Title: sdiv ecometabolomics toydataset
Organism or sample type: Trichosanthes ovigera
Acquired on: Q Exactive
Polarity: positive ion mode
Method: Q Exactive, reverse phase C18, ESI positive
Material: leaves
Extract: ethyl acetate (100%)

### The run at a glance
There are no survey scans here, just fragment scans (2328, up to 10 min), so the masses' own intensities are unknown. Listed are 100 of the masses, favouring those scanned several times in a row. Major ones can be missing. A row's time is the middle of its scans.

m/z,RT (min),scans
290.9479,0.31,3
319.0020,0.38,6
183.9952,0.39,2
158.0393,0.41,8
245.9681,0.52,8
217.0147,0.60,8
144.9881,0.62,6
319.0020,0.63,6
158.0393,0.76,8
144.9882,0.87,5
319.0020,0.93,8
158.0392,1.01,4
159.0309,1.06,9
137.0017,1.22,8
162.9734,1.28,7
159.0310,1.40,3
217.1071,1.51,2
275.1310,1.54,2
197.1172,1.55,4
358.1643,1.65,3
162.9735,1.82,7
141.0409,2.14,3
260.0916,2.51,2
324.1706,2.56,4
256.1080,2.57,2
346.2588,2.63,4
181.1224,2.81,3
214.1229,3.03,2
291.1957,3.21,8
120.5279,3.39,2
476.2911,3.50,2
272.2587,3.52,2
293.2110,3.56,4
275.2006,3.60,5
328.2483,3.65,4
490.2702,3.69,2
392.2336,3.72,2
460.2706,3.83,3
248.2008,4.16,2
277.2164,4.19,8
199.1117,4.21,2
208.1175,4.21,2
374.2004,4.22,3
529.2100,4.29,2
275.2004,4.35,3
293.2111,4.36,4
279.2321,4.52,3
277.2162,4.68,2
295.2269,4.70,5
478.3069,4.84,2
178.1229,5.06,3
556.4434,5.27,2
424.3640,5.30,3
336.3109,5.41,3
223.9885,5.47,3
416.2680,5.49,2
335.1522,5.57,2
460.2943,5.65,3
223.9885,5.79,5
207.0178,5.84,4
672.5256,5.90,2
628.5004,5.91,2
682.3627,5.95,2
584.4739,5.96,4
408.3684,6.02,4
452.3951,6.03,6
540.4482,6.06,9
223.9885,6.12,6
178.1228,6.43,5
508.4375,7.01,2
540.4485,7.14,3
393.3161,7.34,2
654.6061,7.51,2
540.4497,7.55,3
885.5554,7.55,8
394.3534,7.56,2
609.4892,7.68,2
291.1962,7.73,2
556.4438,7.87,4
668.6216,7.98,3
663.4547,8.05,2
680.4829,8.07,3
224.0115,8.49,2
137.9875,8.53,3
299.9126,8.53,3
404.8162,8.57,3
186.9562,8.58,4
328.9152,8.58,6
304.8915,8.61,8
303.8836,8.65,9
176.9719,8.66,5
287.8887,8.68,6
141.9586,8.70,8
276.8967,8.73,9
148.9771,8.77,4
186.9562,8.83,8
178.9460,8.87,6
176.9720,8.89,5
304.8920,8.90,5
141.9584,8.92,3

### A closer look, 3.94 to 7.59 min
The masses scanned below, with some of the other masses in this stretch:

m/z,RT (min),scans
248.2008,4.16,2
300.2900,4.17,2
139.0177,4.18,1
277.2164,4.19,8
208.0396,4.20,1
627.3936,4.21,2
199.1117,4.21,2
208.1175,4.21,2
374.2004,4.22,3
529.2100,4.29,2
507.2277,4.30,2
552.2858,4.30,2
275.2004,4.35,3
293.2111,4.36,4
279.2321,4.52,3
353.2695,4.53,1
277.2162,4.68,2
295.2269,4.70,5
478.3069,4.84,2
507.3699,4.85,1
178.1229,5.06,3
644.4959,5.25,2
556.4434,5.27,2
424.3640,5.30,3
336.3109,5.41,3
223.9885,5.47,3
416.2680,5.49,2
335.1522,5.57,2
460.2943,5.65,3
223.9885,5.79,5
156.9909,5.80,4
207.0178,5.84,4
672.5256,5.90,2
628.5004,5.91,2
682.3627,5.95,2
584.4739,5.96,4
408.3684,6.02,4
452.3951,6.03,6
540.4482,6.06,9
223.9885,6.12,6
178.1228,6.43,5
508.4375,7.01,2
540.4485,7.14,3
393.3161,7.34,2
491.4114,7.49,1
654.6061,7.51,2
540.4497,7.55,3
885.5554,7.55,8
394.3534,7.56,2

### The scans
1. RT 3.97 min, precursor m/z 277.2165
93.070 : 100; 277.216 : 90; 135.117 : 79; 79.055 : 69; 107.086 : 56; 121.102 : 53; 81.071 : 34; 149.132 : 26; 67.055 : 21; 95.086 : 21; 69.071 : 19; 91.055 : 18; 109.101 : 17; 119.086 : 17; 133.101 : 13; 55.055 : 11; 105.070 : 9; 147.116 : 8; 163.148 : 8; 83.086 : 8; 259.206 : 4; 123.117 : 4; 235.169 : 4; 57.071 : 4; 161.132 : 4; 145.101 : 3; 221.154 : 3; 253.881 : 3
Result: The ion is C18H29O2+. (p = 1.00).
Assigned peaks: 55.055: C4H7+; 67.055: C5H7+; 69.071: C5H9+; 79.055: C6H7+; 81.071: C6H9+; 83.086: C6H11+; 91.055: C7H7+; 93.070: C7H9+; 95.086: C7H11+; 105.070: C8H9+; 107.086: C8H11+; 109.101: C8H13+; 119.086: C9H11+; 121.102: C9H13+; 123.117: C9H15+; 133.101: C10H13+; 135.117: C10H15+; 147.116: C11H15+; 149.132: C11H17+; 163.148: C12H19+; 259.206: C18H27O+ (loss of H2O); 277.216: C18H29O2+ (precursor)

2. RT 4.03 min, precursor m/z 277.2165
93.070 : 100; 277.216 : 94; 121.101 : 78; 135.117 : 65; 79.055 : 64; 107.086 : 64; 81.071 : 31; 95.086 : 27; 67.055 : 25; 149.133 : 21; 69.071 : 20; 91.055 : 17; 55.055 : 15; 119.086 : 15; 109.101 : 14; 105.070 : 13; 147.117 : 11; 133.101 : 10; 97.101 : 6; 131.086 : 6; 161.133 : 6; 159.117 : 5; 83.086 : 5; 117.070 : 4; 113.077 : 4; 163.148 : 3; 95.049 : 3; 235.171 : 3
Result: The ion is C18H29O2+. (p = 1.00).
Assigned peaks: 55.055: C4H7+; 67.055: C5H7+; 69.071: C5H9+; 79.055: C6H7+; 81.071: C6H9+; 83.086: C6H11+; 91.055: C7H7+; 93.070: C7H9+; 95.086: C7H11+; 97.101: C7H13+; 105.070: C8H9+; 107.086: C8H11+; 109.101: C8H13+; 117.070: C9H9+; 119.086: C9H11+; 121.101: C9H13+; 131.086: C10H11+; 133.101: C10H13+; 135.117: C10H15+; 147.117: C11H15+; 149.133: C11H17+; 159.117: C12H15+; 161.133: C12H17+; 277.216: C18H29O2+ (precursor)

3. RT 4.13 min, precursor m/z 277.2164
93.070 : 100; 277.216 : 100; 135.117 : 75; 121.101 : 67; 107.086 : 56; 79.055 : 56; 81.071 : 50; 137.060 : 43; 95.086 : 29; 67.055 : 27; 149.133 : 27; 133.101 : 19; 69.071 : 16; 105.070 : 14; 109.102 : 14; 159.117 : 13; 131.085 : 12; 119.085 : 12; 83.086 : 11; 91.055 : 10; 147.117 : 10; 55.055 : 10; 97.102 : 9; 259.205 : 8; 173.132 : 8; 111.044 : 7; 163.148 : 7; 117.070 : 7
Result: The ion is C18H29O2+. (p = 1.00).
Assigned peaks: 55.055: C4H7+; 67.055: C5H7+; 69.071: C5H9+; 79.055: C6H7+; 81.071: C6H9+; 83.086: C6H11+; 91.055: C7H7+; 93.070: C7H9+; 95.086: C7H11+; 97.102: C7H13+; 105.070: C8H9+; 107.086: C8H11+; 109.102: C8H13+; 111.044: C6H7O2+; 117.070: C9H9+; 119.085: C9H11+; 121.101: C9H13+; 131.085: C10H11+; 133.101: C10H13+; 135.117: C10H15+; 137.060: C8H9O2+; 147.117: C11H15+; 149.133: C11H17+; 159.117: C12H15+; 163.148: C12H19+; 173.132: C13H17+; 259.205: C18H27O+ (loss of H2O); 277.216: C18H29O2+ (precursor)

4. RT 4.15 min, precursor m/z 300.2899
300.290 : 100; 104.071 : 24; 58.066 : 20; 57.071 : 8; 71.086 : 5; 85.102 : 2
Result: The ion is C18H38NO2+. (p = 1.00).
Structure candidates, most likely first: laurcetium, CCCCCCCCCCCC[N+](C)(C)CC(=O)OCC as [M]+ (6%); carboxymethyl-dimethyl-tetradecylazanium, CCCCCCCCCCCCCC[N+](C)(C)CC(=O)O as [M+H]+ (4%); something else (90%)
Assigned peaks: 57.071: C4H9+; 58.066: C3H8N+; 71.086: C5H11+; 85.102: C6H13+; 104.071: C4H10NO2+; 300.290: C18H38NO2+ (precursor)

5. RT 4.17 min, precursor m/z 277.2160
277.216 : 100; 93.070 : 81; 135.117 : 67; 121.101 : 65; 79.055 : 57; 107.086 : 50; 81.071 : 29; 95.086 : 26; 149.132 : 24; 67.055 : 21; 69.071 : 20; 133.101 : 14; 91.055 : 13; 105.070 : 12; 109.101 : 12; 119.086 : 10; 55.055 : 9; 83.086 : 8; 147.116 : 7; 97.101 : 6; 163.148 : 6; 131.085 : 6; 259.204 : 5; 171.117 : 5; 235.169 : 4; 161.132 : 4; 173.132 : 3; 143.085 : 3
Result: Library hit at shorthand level: FA 18:3;O | C18H30O3 | [M+H-H2O]+. The places of the oxygens and of any double bond are not determined.
Assigned peaks: 55.055: C4H7+; 67.055: C5H7+; 69.071: C5H9+; 79.055: C6H7+; 81.071: C6H9+; 83.086: C6H11+; 91.055: C7H7+; 93.070: C7H9+; 95.086: C7H11+; 97.101: C7H13+; 105.070: C8H9+; 107.086: C8H11+; 109.101: C8H13+; 119.086: C9H11+; 121.101: C9H13+; 131.085: C10H11+; 133.101: C10H13+; 135.117: C10H15+; 143.085: C11H11+; 147.116: C11H15+; 149.132: C11H17+; 161.132: C12H17+; 163.148: C12H19+; 235.169: C15H23O2+ (loss of C3H6); 277.216: C18H29O2+ (precursor)

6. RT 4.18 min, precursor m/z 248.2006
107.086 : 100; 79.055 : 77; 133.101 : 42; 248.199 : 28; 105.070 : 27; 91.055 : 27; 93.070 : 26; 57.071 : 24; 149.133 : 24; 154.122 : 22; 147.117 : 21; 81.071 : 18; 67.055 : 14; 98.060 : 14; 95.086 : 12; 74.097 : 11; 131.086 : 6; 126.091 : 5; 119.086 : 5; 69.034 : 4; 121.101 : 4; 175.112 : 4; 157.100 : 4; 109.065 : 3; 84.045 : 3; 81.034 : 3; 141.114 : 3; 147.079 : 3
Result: Likely the lipid FA 12:4 amide of isobutylamine (C16H25NO, [M+H]+). (p = 0.73).
Assigned peaks: 57.071: C4H9+; 67.055: C5H7+; 74.097: C4H12N+; 79.055: C6H7+; 81.071: C6H9+; 91.055: C7H7+; 93.070: C7H9+; 95.086: C7H11+; 98.060: C5H8NO+; 105.070: C8H9+; 107.086: C8H11+; 119.086: C9H11+; 126.091: C7H12NO+; 131.086: C10H11+; 133.101: C10H13+; 147.117: C11H15+; 149.133: C11H17+ (loss of C5H9NO); 154.122: C9H16NO+ (loss of C7H10); 248.199: C16H26NO+ (precursor)

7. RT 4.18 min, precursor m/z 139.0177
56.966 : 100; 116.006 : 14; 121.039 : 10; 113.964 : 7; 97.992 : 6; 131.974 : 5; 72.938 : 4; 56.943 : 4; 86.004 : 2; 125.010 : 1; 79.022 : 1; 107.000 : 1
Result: Reads as calcium adduct ion (CaC4H7N2O+). (p = 0.92)

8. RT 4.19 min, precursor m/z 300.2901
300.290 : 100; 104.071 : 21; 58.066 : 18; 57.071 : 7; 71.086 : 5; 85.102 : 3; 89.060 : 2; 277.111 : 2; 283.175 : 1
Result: The ion is C18H38NO2+. (p = 1.00).
Structure candidates, most likely first: laurcetium, CCCCCCCCCCCC[N+](C)(C)CC(=O)OCC as [M]+ (6%); carboxymethyl-dimethyl-tetradecylazanium, CCCCCCCCCCCCCC[N+](C)(C)CC(=O)O as [M+H]+ (4%); something else (90%)
Assigned peaks: 57.071: C4H9+; 58.066: C3H8N+; 71.086: C5H11+; 85.102: C6H13+; 104.071: C4H10NO2+; 300.290: C18H38NO2+ (precursor)

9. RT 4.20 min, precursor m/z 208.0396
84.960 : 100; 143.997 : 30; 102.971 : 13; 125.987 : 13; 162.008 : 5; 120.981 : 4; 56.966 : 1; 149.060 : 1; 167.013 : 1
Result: Reads as calcium adduct ion (CaC7H10N3O2+). (p = 0.80)

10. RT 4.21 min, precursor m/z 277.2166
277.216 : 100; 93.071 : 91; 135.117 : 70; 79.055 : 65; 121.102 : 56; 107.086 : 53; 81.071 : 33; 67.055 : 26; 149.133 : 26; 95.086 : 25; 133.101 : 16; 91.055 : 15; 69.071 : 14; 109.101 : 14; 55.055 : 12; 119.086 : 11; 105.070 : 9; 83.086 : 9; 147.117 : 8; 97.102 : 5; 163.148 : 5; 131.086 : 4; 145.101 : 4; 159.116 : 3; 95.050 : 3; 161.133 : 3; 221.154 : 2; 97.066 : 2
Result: The ion is C18H29O2+. (p = 1.00).
Assigned peaks: 55.055: C4H7+; 67.055: C5H7+; 69.071: C5H9+; 79.055: C6H7+; 81.071: C6H9+; 83.086: C6H11+; 91.055: C7H7+; 93.071: C7H9+; 95.086: C7H11+; 97.102: C7H13+; 105.070: C8H9+; 107.086: C8H11+; 109.101: C8H13+; 119.086: C9H11+; 121.102: C9H13+; 131.086: C10H11+; 133.101: C10H13+; 135.117: C10H15+; 145.101: C11H13+; 147.117: C11H15+; 149.133: C11H17+; 163.148: C12H19+; 277.216: C18H29O2+ (precursor)

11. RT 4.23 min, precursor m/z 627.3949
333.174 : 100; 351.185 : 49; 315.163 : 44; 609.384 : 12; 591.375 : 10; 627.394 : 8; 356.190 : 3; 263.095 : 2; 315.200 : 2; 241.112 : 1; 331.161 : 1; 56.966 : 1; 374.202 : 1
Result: Mass differences fit H2O to 609.384. Ranked ion formulas (unconfirmed): C43H51N2O2+, score 0.08. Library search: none.

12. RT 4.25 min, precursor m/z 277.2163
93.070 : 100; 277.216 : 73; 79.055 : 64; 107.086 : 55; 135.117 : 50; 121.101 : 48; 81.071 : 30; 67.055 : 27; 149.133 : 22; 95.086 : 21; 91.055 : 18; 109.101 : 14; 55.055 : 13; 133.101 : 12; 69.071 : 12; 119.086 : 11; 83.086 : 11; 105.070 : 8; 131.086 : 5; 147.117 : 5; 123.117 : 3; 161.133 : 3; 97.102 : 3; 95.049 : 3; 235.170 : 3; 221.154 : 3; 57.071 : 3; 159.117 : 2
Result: The ion is C18H29O2+. (p = 1.00).
Assigned peaks: 55.055: C4H7+; 67.055: C5H7+; 69.071: C5H9+; 79.055: C6H7+; 81.071: C6H9+; 83.086: C6H11+; 91.055: C7H7+; 93.070: C7H9+; 95.086: C7H11+; 105.070: C8H9+; 107.086: C8H11+; 109.101: C8H13+; 119.086: C9H11+; 121.101: C9H13+; 131.086: C10H11+; 133.101: C10H13+; 135.117: C10H15+; 147.117: C11H15+; 149.133: C11H17+; 277.216: C18H29O2+ (precursor)

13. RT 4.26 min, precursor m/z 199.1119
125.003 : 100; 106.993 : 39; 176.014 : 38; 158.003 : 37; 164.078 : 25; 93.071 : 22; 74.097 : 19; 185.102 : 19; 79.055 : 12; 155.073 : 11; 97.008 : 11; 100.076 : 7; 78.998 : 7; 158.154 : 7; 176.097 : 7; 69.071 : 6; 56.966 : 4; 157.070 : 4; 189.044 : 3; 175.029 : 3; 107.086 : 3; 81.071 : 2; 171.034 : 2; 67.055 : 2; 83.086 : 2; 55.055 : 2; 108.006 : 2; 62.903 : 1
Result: No formula scored well. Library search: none.

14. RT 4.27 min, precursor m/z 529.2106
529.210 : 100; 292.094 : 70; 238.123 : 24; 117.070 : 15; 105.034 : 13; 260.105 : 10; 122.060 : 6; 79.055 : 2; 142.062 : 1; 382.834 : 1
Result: [M+Na]+, C32H30N2O4, O=C(NC(COC(=O)C(Cc1ccccc1)NC(=O)c1ccccc1)Cc1ccccc1)c1ccccc1, Asperphenamate [level 2].
Assigned peaks: 105.034: C7H5O+ benzoyl; 117.070: C9H9+; 122.060: C7H8NO+; 238.123: C16H16NO+; 260.105: C16H15NNaO+; 292.094: C16H15NNaO3+; 529.210: C32H30N2NaO4+ (precursor)

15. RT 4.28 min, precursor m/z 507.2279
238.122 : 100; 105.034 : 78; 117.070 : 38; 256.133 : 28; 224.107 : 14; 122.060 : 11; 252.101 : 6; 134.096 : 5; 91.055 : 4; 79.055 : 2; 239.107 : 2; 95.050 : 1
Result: Elutes with scan 14, and the two masses fit one molecule, C32H30N2O4, as [M+Na]+ there and [M+H]+ here. [M+H]+, C32H30N2O4, O=C(NC(COC(=O)C(Cc1ccccc1)NC(=O)c1ccccc1)Cc1ccccc1)c1ccccc1, Asperphenamate [level 2].
Assigned peaks: 79.055: C6H7+; 91.055: C7H7+ benzyl/tropylium; 95.050: C6H7O+; 105.034: C7H5O+ benzoyl; 117.070: C9H9+; 122.060: C7H8NO+; 134.096: C9H12N+; 224.107: C15H14NO+; 238.122: C16H16NO+; 239.107: C16H15O2+; 252.101: C16H14NO2+; 256.133: C16H18NO2+

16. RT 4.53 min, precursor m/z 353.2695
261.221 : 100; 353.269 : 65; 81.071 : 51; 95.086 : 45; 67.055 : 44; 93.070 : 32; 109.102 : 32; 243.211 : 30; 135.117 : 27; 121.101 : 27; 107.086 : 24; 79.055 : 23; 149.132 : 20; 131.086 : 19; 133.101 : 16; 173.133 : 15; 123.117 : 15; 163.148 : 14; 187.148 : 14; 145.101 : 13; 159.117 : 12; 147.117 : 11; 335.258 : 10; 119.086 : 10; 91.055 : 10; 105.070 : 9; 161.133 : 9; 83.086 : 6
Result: The ion is C21H37O4+. (p = 1.00). Likely class: Fatty Acyls.
Assigned peaks: 67.055: C5H7+; 79.055: C6H7+; 81.071: C6H9+; 83.086: C6H11+; 91.055: C7H7+; 93.070: C7H9+; 95.086: C7H11+; 105.070: C8H9+; 107.086: C8H11+; 109.102: C8H13+; 119.086: C9H11+; 121.101: C9H13+; 123.117: C9H15+; 131.086: C10H11+; 133.101: C10H13+; 135.117: C10H15+; 145.101: C11H13+; 147.117: C11H15+; 149.132: C11H17+; 159.117: C12H15+; 161.133: C12H17+; 163.148: C12H19+; 173.133: C13H17+; 187.148: C14H19+; 243.211: C18H27+; 261.221: C18H29O+ (loss of C3H8O3); 335.258: C21H35O3+ (loss of H2O); 353.269: C21H37O4+ (precursor)

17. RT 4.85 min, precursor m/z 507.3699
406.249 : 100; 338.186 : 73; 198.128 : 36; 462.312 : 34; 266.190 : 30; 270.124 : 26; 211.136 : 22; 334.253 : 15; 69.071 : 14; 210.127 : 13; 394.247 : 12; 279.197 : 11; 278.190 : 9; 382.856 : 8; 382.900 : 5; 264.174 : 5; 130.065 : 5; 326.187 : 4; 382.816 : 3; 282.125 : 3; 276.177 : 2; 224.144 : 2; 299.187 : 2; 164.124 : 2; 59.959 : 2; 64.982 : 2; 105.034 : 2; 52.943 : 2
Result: Mass differences fit C2H7N to 462.312. No formula scored well. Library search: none.

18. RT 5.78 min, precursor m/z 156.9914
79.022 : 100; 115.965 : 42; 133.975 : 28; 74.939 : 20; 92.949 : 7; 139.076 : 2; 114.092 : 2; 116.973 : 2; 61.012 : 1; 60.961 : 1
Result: Reads as inorganic or metal-containing ion. (p = 0.80)

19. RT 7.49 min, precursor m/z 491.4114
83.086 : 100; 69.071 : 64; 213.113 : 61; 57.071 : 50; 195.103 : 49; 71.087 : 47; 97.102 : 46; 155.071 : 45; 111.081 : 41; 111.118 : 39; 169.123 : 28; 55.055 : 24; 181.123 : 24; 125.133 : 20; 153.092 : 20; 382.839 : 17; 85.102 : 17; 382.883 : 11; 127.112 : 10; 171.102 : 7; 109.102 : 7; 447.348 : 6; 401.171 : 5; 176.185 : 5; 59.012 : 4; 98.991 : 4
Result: Tentative composition C31H55O4+. (p = 0.50).
Assigned peaks: 55.055: C4H7+; 59.012: C2H3O2+; 71.087: C5H11+; 83.086: C6H11+; 85.102: C6H13+; 97.102: C7H13+; 109.102: C8H13+; 111.081: C7H11O+; 111.118: C8H15+; 125.133: C9H17+; 127.112: C8H15O+; 153.092: C9H13O2+; 155.071: C8H11O3+; 169.123: C10H17O2+; 171.102: C9H15O3+; 181.123: C11H17O2+; 195.103: C11H15O3+; 213.113: C11H17O4+; 447.348: C28H47O4+ (loss of C3H8)

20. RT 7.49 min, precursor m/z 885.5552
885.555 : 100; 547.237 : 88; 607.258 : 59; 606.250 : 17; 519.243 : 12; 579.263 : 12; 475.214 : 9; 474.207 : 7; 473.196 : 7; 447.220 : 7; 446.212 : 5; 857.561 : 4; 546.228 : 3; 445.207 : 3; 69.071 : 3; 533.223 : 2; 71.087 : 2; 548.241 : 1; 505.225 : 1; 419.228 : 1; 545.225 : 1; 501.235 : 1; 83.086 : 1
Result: Tentatively Pheophytin-b, C=Cc1c(C)c2cc3nc(c4c5[nH]c(cc6nc(cc1[nH]2)C(C=O)=C6CC)c(C)c5C(=O)C4C(=O)OC)C(CCC(=O)OCC=C(C)CCCC(C)CCCC(C)CCCC(C)C)C3C or a related isomer (C55H72N4O6, [M+H]+). (p = 0.65).
Assigned peaks: 446.212: C31H28NO2+; 474.207: C32H28NO3+; 519.243: C32H31N4O3+; 547.237: C33H31N4O4+; 579.263: C34H35N4O5+; 606.250: C35H34N4O6+•; 607.258: C35H35N4O6+; 857.561: C54H73N4O5+ (loss of CO); 885.555: C55H73N4O6+ (precursor)

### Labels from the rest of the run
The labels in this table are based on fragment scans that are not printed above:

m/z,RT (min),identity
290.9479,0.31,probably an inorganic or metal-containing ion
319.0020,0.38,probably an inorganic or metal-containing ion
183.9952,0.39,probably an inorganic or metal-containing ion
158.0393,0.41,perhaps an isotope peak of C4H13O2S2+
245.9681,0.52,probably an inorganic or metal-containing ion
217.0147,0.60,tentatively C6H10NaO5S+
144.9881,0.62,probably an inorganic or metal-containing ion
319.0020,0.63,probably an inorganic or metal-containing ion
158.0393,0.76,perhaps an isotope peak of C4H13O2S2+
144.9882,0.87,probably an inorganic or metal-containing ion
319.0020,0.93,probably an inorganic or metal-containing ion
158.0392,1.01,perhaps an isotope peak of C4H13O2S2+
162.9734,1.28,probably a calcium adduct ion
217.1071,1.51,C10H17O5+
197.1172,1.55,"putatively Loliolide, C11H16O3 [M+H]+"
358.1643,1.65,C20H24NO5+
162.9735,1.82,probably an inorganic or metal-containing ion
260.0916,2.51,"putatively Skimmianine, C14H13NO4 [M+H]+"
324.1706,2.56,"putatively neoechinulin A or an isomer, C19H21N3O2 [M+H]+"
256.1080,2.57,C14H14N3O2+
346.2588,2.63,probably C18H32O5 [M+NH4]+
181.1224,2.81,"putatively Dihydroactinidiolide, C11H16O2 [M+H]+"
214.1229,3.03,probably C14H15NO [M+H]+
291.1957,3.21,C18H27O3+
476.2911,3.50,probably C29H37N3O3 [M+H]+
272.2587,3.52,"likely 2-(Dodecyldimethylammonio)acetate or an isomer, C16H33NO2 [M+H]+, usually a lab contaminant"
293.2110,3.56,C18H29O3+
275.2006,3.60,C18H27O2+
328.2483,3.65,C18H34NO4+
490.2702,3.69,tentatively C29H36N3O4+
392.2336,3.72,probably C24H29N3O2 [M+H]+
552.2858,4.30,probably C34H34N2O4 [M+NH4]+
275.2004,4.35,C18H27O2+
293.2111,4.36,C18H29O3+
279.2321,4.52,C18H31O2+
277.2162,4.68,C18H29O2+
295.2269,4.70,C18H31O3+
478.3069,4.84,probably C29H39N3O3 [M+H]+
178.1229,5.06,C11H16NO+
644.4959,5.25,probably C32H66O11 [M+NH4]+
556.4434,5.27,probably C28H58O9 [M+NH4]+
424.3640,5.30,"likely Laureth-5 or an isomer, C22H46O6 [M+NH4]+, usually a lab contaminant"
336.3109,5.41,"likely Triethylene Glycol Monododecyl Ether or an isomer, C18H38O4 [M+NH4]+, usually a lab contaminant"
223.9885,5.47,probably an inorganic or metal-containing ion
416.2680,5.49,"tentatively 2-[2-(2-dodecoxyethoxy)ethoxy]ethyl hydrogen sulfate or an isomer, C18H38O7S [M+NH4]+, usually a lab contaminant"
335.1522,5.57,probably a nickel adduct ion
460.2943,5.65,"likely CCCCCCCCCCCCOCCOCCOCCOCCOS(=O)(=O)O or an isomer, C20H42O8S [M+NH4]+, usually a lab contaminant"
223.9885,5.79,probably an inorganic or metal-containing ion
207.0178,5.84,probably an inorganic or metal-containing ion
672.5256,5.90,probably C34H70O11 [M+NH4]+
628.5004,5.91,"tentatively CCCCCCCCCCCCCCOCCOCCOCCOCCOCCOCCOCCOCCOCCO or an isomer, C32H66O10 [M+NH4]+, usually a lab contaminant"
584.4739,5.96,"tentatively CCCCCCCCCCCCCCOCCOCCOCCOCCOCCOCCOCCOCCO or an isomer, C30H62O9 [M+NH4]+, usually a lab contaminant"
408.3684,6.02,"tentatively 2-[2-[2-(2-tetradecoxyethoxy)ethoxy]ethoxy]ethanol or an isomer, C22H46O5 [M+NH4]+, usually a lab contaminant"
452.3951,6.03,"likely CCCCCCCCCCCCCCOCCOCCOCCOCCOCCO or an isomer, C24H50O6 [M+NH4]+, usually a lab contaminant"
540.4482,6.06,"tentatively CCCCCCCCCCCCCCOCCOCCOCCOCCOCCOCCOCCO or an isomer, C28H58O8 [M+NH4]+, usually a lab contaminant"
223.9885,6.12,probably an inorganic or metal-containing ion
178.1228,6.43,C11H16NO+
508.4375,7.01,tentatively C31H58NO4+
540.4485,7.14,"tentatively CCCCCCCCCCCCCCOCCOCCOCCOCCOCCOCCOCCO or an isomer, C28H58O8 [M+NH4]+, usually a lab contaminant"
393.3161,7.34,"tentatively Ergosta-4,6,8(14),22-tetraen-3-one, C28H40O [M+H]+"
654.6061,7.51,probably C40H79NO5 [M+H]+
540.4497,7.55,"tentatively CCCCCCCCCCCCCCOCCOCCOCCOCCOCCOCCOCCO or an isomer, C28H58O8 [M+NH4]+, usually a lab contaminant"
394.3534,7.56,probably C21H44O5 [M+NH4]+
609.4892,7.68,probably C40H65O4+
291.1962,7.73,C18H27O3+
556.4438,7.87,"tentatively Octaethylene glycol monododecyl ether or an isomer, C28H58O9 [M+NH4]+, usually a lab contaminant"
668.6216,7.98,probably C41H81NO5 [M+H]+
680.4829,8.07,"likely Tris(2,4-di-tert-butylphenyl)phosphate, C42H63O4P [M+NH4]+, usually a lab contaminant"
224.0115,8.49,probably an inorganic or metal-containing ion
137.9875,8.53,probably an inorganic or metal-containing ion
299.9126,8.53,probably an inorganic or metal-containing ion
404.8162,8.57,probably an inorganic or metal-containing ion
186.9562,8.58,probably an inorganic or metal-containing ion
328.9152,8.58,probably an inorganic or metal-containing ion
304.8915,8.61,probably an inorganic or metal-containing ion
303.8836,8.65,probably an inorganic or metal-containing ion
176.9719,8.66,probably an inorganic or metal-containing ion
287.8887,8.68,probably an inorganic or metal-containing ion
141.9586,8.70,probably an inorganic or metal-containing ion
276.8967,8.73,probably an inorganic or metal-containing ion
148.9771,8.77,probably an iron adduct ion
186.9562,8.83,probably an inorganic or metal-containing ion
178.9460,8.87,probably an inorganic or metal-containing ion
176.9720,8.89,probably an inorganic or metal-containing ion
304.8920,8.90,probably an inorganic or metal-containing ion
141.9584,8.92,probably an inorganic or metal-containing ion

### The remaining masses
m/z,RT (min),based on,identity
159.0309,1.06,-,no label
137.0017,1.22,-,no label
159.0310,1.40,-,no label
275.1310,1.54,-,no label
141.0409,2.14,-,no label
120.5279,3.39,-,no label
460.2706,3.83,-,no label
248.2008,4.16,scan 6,"likely FA 12:4 amide of isobutylamine, C16H25NO [M+H]+"
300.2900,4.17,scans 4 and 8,C18H38NO2+
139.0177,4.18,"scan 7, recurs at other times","probably a calcium adduct ion (perhaps background, or a peak's tail)"
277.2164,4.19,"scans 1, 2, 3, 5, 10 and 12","putatively FA 18:3;O, C18H30O3 [M+H-H2O]+"
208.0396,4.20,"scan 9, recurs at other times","probably a calcium adduct ion (perhaps background, or a peak's tail)"
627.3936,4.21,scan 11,no label
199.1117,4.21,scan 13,no label
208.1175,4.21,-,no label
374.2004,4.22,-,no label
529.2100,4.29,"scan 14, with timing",probably [M+Na]+ of the molecule that gives 507.2277 (putatively Asperphenamate)
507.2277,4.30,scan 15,"putatively Asperphenamate, C32H30N2O4 [M+H]+"
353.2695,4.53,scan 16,C21H37O4+
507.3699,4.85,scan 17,no label
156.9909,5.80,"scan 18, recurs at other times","probably an inorganic or metal-containing ion (perhaps background, or a peak's tail)"
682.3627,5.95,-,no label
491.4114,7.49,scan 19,tentatively C31H55O4+
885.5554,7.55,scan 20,"tentatively Pheophytin-b or an isomer, C55H72N4O6 [M+H]+"
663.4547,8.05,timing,"probably [M+H]+ of the molecule that gives 680.4829 (likely Tris(2,4-di-tert-butylphenyl)phosphate), usually a lab contaminant"

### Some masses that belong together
- At 4.30 min, 2 masses probably come from one molecule, putatively Asperphenamate (C32H30N2O4): 507.2277 [M+H]+ and 529.2100 [M+Na]+.
- At 8.07 min, 2 masses probably come from one molecule, likely Tris(2,4-di-tert-butylphenyl)phosphate (C42H63O4P), usually a lab contaminant: 680.4829 [M+NH4]+ and 663.4547 [M+H]+.